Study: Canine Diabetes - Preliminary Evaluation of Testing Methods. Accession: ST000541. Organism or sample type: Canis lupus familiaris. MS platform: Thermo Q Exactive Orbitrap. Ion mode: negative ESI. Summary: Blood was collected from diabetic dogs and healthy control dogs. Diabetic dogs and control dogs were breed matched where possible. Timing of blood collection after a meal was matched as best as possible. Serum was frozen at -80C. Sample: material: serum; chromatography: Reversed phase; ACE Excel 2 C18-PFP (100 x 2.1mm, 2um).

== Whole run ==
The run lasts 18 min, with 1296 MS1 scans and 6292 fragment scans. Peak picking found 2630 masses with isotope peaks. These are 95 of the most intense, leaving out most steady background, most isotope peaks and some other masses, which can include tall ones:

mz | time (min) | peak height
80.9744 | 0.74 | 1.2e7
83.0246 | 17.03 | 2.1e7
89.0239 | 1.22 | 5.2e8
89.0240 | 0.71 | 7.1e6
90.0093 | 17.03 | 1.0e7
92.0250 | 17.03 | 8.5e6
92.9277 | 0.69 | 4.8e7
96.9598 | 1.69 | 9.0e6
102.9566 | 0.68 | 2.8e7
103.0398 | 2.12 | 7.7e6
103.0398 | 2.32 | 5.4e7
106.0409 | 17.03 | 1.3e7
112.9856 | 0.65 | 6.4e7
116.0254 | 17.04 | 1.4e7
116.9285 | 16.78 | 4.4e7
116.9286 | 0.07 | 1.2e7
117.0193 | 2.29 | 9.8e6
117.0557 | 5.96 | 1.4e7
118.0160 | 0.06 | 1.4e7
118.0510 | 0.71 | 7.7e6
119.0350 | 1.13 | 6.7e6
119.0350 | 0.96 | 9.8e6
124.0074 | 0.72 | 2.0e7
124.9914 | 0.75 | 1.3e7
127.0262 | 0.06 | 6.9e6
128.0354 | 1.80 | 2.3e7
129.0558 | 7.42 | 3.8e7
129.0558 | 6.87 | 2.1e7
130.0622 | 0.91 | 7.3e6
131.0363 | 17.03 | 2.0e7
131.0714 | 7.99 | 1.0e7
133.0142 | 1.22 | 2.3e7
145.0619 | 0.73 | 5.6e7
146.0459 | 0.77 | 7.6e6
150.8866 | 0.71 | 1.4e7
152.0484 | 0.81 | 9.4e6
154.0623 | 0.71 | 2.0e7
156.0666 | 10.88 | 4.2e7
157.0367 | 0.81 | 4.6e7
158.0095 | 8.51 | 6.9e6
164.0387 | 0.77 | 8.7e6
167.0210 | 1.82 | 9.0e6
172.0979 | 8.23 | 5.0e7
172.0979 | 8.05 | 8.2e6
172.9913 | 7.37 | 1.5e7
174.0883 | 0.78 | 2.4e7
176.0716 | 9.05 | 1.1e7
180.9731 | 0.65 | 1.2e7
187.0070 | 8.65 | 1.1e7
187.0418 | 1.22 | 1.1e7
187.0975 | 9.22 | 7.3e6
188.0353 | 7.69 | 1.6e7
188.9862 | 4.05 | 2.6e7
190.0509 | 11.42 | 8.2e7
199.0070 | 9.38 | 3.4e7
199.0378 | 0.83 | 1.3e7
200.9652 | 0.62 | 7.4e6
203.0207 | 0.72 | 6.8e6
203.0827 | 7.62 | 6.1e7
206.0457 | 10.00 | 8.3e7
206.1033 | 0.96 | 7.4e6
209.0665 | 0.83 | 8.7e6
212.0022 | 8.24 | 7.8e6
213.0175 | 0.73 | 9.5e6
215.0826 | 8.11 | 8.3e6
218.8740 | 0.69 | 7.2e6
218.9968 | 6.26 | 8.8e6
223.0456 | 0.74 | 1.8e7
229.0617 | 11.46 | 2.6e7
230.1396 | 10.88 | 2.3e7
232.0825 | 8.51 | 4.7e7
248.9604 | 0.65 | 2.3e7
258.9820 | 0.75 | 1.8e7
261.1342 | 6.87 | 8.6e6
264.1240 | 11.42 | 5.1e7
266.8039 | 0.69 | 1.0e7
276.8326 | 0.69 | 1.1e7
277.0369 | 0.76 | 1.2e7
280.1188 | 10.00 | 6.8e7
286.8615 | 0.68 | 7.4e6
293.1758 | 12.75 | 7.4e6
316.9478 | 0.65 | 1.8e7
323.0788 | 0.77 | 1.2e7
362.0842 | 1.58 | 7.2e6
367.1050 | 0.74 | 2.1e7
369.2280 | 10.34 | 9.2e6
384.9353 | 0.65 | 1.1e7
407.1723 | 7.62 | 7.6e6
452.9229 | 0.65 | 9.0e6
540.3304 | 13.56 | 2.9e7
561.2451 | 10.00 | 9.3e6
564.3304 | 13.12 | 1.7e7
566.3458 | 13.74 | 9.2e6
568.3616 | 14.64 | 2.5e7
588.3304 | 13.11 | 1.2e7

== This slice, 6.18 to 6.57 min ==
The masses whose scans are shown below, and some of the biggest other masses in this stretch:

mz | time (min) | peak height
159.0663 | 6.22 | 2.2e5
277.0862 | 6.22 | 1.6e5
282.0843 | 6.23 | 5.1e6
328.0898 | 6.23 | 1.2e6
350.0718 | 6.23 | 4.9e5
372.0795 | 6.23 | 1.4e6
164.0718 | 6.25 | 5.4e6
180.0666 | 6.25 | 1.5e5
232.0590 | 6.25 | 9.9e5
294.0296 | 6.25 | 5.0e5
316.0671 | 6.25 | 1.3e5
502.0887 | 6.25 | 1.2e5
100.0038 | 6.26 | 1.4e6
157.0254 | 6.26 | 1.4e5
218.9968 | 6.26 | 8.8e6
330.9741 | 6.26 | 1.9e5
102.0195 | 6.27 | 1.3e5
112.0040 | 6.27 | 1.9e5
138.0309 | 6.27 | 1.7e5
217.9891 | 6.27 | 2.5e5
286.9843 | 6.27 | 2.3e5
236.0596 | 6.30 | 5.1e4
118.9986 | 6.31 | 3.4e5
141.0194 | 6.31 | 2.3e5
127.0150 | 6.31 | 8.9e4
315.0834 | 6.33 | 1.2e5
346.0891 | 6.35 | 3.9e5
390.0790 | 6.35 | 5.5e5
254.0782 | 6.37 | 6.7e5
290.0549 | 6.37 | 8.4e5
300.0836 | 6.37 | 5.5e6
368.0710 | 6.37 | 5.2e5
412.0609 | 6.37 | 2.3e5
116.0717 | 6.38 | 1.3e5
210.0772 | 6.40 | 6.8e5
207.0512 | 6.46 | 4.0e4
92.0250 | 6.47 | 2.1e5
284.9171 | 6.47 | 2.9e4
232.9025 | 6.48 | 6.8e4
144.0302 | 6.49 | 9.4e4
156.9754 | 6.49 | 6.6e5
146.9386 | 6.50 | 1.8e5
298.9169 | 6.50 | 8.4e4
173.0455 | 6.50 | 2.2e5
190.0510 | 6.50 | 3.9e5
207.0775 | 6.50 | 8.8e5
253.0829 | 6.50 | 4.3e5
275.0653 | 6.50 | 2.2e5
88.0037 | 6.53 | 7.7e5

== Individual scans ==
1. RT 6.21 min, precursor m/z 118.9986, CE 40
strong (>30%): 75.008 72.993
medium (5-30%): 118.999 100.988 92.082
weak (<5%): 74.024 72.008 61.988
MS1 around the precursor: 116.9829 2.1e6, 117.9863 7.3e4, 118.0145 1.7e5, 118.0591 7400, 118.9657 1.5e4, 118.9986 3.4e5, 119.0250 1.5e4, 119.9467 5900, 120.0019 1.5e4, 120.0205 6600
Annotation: Ion formula C3H3O5-; adduct and structure open. (p = 1.00).
Peak assignments: 118.999: C3H3O5- (precursor); 100.988: C3HO4-; 75.008: C2H3O3-; 72.993: C2HO3-

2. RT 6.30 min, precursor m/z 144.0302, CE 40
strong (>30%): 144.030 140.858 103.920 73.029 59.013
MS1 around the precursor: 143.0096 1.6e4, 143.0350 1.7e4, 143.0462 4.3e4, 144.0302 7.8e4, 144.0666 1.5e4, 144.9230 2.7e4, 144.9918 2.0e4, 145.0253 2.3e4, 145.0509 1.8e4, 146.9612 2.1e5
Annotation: Ion formula C5H6NO4-; adduct and structure open. (p = 0.94).
Peak assignments: 144.030: C5H6NO4- (precursor); 73.029: C3H5O2-; 59.013: C2H3O2-

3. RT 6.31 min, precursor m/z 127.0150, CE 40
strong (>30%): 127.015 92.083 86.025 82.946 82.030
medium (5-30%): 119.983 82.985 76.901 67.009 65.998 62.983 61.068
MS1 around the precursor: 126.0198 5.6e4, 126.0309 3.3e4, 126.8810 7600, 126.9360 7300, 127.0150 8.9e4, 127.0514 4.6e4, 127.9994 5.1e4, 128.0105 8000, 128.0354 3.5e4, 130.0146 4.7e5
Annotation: Best ion formula, uncertain: C4H3N2O3-. Another ion of the same compound would help confirm this. Some main peaks are unassigned, so the spectrum may be mixed.

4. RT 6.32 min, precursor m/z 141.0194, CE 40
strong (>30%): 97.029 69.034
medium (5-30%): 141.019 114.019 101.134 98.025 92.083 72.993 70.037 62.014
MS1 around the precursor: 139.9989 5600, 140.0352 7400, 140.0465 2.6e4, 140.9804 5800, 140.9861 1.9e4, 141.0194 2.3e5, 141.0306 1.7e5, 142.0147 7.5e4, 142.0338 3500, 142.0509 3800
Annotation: C6H5O4-; most likely C6H6O4 as [M-H]-. No structure assigned. (p = 0.95).
Peak assignments: 141.019: C6H5O4- (precursor); 97.029: C5H5O2-; 72.993: C2HO3-; 69.034: C4H5O-
Candidates for C6H6O4 [M-H]-, with the chance of each: 4-hydroxymuconic semialdehyde, O=CC=C(O)C=CC(=O)O, p=0.12; 5-hydroxymethyl-2-furancarboxylic acid, O=C(O)c1ccc(CO)o1, p=0.10; 2-hydroxy-6-oxohexa-2,4-dienoic acid, O=CC=CC=C(O)C(=O)O, p=0.04; cis,cis-muconic acid, O=C(O)C=CC=CC(=O)O, p=0.04; not listed, p=0.70

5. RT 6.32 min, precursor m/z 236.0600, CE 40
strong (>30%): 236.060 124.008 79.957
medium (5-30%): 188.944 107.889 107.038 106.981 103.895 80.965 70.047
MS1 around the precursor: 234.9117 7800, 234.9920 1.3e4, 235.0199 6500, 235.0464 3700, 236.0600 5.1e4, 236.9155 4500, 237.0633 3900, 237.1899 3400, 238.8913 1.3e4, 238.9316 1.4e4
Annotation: C8H14NO5S-; most likely C8H15NO5S as [M-H]-. No structure assigned. (p = 0.93).
Peak assignments: 236.060: C8H14NO5S- (precursor); 124.008: C2H6NO3S-; 107.038: C6H5NO-•; 106.981: C2H3O3S-; 80.965: HO3S-

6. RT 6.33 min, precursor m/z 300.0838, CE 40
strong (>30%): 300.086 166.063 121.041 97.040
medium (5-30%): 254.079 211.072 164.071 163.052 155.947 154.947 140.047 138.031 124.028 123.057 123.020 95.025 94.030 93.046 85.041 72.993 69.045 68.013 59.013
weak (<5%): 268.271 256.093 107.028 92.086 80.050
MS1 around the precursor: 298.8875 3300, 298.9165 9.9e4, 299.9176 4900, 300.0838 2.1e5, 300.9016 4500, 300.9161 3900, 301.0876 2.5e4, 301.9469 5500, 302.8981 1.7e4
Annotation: Ion formula C11H14N3O7-; adduct and structure open. (p = 0.97).
Peak assignments: 300.086: C11H14N3O7- (precursor); 256.093: C10H14N3O5-; 254.079: C10H12N3O5-; 211.072: C9H11N2O4-; 166.063: C7H8N3O2-; 163.052: C8H7N2O2-; 140.047: C5H6N3O2-; 138.031: C5H4N3O2-; 123.057: C6H7N2O-; 123.020: C5H3N2O2-; 121.041: C6H5N2O-; 97.040: C4H5N2O-; 95.025: C4H3N2O-; 94.030: C5H4NO-; 93.046: C5H5N2-; 85.041: C3H5N2O-; 72.993: C2HO3-; 69.045: C3H5N2-; 68.013: C3H2NO-; 59.013: C2H3O2-

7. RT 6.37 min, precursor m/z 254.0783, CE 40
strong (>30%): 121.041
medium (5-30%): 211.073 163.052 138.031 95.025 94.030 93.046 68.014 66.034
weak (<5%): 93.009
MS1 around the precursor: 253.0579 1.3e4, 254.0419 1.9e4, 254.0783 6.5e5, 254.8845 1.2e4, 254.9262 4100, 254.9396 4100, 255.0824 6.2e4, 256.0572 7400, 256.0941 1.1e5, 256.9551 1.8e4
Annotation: Appears at about the same time as scan 6, and together they fit one molecule, C10H13N3O5, as [M+HCOO]- there and [M-H]- here. That would make the ion C10H12N3O5-.
Peak assignments: 211.073: C9H11N2O4-; 163.052: C8H7N2O2-; 138.031: C5H4N3O2-; 121.041: C6H5N2O-; 95.025: C4H3N2O-; 94.030: C5H4NO-; 93.046: C5H5N2-; 68.014: C3H2NO-; 66.034: C4H4N-

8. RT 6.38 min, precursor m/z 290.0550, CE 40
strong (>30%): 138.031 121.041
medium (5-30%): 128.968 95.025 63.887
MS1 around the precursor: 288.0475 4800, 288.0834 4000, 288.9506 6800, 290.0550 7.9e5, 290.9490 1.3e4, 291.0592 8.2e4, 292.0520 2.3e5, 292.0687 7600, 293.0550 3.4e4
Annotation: Comes out with scan 6, and together they fit one molecule, C10H13N3O5, as [M+HCOO]- there and [M+Cl]- here. Tentatively 5-Formyl-deoxycytidine, Nc1nc(=O)n(C2CC(O)C(CO)O2)cc1C=O or a related isomer (C10H13N3O5, [M+Cl]-). (p = 0.54).
Peak assignments: 138.031: C5H4N3O2-; 121.041: C6H5N2O-; 95.025: C4H3N2O-
Candidates for C10H13N3O5 [M+Cl]-, with the chance of each: 5-Formyl-deoxycytidine, Nc1nc(=O)n(C2CC(O)C(CO)O2)cc1C=O, p=0.42; not listed, p=0.58

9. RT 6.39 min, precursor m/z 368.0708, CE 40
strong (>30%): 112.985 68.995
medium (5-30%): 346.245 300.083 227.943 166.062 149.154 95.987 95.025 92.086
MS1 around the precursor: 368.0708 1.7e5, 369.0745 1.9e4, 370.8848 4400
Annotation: Elutes with scan 8, and the two masses fit one molecule, C10H13N3O5, as [M+Cl]- there and [M+CF3COO]- here. [M+CF3COO]- of C10H13N3O5; best candidate, uncertain: 5-Formyl-deoxycytidine, Nc1nc(=O)n(C2CC(O)C(CO)O2)cc1C=O. Another ion of the same compound would help confirm this. (p = 0.63).
Peak assignments: 166.062: C7H8N3O2-; 112.985: C2F3O2-; 95.025: C4H3N2O-; 68.995: CF3-

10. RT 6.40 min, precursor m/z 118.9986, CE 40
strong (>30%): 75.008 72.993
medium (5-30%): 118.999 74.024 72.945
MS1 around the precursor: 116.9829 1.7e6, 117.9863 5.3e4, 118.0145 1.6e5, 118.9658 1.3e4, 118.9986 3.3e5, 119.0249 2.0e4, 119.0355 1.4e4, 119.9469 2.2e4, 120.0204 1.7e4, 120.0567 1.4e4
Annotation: Ion formula C3H3O5-; adduct and structure open. (p = 1.00).
Peak assignments: 118.999: C3H3O5- (precursor); 75.008: C2H3O3-; 72.993: C2HO3-

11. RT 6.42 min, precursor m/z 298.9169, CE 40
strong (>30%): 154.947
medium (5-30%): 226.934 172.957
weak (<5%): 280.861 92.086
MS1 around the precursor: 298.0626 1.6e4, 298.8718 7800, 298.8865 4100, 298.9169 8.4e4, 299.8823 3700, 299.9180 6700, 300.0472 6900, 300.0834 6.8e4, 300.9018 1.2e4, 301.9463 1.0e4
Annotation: Likely inorganic or metal-containing ion. (p = 0.80)

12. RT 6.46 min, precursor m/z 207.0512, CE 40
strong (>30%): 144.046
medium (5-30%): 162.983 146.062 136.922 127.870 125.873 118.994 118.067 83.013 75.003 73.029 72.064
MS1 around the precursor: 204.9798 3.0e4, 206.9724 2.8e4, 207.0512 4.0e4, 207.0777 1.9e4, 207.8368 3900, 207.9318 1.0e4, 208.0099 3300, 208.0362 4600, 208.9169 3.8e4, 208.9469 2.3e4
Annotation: Ion formula C7H11O7-; adduct and structure open. A better scan would help confirm this. Some main peaks are unassigned, so the spectrum may be mixed. The spectrum may be mixed.

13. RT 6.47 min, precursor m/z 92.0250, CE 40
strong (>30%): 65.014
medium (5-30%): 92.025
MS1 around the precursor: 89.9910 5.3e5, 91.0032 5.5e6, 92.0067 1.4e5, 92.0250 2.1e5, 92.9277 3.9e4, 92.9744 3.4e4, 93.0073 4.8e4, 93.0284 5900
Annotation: C4H2N3-; most likely C4H3N3 as [M-H]-. No structure assigned. (p = 0.99). Likely class: Organonitrogen compounds.
Peak assignments: 92.025: C4H2N3- (precursor); 65.014: C3HN2-
Candidates for C4H3N3 [M-H]-, with the chance of each: 2-(aminomethylidene)propanedinitrile, N#CC(C#N)=CN, p=0.29; 2-aminobut-2-enedinitrile, N#CC=C(N)C#N, p=0.05; 1H-pyrazole-4-carbonitrile, N#Cc1cn[nH]c1, p=0.04; not listed, p=0.62

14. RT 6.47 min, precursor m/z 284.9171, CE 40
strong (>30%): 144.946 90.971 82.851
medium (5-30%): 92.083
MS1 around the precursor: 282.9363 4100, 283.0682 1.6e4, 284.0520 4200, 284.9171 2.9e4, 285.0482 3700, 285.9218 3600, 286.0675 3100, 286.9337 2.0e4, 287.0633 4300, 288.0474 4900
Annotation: Likely inorganic or metal-containing ion. (p = 0.80)

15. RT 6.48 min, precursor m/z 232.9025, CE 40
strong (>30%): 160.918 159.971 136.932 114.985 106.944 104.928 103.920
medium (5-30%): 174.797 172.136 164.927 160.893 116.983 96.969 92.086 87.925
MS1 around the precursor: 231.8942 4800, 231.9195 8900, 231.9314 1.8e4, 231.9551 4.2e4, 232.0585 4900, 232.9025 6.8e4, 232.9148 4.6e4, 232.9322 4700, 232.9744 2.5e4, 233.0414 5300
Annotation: Likely inorganic or metal-containing ion. (p = 0.80) The spectrum may be mixed.

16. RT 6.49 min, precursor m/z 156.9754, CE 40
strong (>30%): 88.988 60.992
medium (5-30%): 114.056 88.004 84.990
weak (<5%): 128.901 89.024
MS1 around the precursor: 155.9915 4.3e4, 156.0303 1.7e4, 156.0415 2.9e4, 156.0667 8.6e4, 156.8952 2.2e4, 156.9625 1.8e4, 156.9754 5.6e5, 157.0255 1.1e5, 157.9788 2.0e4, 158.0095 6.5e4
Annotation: Reads as magnesium adduct ion (MgC5H2O3Na-). (p = 0.51)

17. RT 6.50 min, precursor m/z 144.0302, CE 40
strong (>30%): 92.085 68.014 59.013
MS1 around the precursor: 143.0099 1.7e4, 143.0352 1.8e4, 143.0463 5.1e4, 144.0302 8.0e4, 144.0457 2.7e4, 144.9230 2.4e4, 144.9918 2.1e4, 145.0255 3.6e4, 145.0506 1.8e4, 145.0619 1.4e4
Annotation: Best ion formula, uncertain: C5H6NO4-. (p = 0.73).
Peak assignments: 68.014: C3H2NO-; 59.013: C2H3O2-

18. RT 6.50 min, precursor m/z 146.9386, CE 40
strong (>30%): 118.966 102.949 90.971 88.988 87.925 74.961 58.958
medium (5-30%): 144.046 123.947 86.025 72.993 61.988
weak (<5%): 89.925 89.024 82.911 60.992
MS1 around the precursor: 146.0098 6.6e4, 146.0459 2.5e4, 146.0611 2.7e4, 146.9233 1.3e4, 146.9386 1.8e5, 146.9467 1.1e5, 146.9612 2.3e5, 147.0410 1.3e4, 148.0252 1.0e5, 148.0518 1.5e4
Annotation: Likely inorganic or metal-containing ion. (p = 0.80) The spectrum may be mixed.

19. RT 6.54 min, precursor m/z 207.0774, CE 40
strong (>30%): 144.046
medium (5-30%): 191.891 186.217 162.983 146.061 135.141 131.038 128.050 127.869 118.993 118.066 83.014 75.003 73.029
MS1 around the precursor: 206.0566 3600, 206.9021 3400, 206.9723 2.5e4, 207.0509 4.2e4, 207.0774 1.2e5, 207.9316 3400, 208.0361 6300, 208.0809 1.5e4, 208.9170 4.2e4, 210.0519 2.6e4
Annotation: C10H12N2O3, seen as [M-H]-; assigned to Kynurenine, Nc1ccccc1C(=O)CC(N)C(=O)O. (p = 0.94). Likely class: Organooxygen compounds.
Peak assignments: 146.061: C9H8NO-; 144.046: C9H6NO-; 131.038: C8H5NO-•; 128.050: C9H6N-; 118.066: C8H8N-; 83.014: C4H3O2-; 73.029: C3H5O2-
Candidates for C10H12N2O3 [M-H]-, with the chance of each: Kynurenine, Nc1ccccc1C(=O)CC(N)C(=O)O, p=0.94; not listed, p=0.06

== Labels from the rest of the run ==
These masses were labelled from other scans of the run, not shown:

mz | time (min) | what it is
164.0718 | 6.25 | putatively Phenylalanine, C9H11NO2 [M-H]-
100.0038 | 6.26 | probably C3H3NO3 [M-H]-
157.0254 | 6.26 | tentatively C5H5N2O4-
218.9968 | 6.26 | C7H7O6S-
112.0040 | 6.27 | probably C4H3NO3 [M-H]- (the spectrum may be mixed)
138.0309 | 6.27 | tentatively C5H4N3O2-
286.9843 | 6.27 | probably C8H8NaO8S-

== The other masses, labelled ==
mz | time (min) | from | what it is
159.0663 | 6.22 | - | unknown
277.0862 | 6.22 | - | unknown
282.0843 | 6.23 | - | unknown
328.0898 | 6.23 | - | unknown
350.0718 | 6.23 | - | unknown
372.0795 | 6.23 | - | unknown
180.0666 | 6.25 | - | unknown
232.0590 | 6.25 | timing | probably [M-H+HCOONa]- of the molecule that gives 164.0718 (putatively Phenylalanine)
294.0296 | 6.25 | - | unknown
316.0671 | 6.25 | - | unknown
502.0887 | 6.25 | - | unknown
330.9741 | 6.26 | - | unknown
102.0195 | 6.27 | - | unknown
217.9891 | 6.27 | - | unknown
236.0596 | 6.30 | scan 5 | probably C8H15NO5S [M-H]-
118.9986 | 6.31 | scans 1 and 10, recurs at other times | C3H3O5- (perhaps background, or a peak's tail)
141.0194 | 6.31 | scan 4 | probably C6H6O4 [M-H]-
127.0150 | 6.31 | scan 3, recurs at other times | tentatively C4H3N2O3- (the spectrum may be mixed) (perhaps background, or a peak's tail)
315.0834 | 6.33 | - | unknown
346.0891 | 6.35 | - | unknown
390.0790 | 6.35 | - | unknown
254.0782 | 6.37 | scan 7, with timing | probably [M-H]- of the molecule that gives 290.0549 (tentatively 5-Formyl-deoxycytidine or an isomer)
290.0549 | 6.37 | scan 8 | tentatively 5-Formyl-deoxycytidine or an isomer, C10H13N3O5 [M+Cl]-
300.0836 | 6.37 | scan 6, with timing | probably [M+HCOO]- of the molecule that gives 290.0549 (tentatively 5-Formyl-deoxycytidine or an isomer)
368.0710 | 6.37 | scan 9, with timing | probably [M+CF3COO]- of the molecule that gives 290.0549 (tentatively 5-Formyl-deoxycytidine or an isomer)
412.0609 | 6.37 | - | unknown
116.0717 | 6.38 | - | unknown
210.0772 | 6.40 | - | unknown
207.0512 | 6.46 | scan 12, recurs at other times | probably C7H11O7- (the spectrum may be mixed) (perhaps background, or a peak's tail)
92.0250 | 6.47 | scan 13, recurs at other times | probably C4H3N3 [M-H]- (perhaps background, or a peak's tail)
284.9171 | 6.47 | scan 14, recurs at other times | probably an inorganic or metal-containing ion (perhaps background, or a peak's tail)
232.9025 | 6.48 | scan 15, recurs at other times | probably an inorganic or metal-containing ion (perhaps background, or a peak's tail)
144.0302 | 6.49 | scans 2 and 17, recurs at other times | C5H6NO4- (perhaps background, or a peak's tail)
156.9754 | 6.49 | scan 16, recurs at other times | probably a magnesium adduct ion (perhaps background, or a peak's tail)
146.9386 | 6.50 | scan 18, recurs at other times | probably an inorganic or metal-containing ion (perhaps background, or a peak's tail)
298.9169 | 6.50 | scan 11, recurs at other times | probably an inorganic or metal-containing ion (perhaps background, or a peak's tail)
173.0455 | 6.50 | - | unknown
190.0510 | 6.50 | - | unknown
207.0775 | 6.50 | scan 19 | Kynurenine, C10H12N2O3 [M-H]-
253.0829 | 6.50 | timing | probably [M+HCOO]- of the molecule that gives 207.0775 (Kynurenine)
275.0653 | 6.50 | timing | probably [M-H+HCOONa]- of the molecule that gives 207.0775 (Kynurenine)
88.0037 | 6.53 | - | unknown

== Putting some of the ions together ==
- At 6.25 min, 2 masses probably come from one molecule, putatively Phenylalanine (C9H11NO2): 164.0718 [M-H]- and 232.0590 [M-H+HCOONa]-.
- At 6.37 min, 4 masses probably come from one molecule, tentatively 5-Formyl-deoxycytidine or an isomer (C10H13N3O5): 290.0549 [M+Cl]-, 254.0782 [M-H]-, 300.0836 [M+HCOO]- and 368.0710 [M+CF3COO]-.
- At 6.50 min, 3 masses probably come from one molecule, Kynurenine (C10H12N2O3): 207.0775 [M-H]-, 253.0829 [M+HCOO]- and 275.0653 [M-H+HCOONa]-.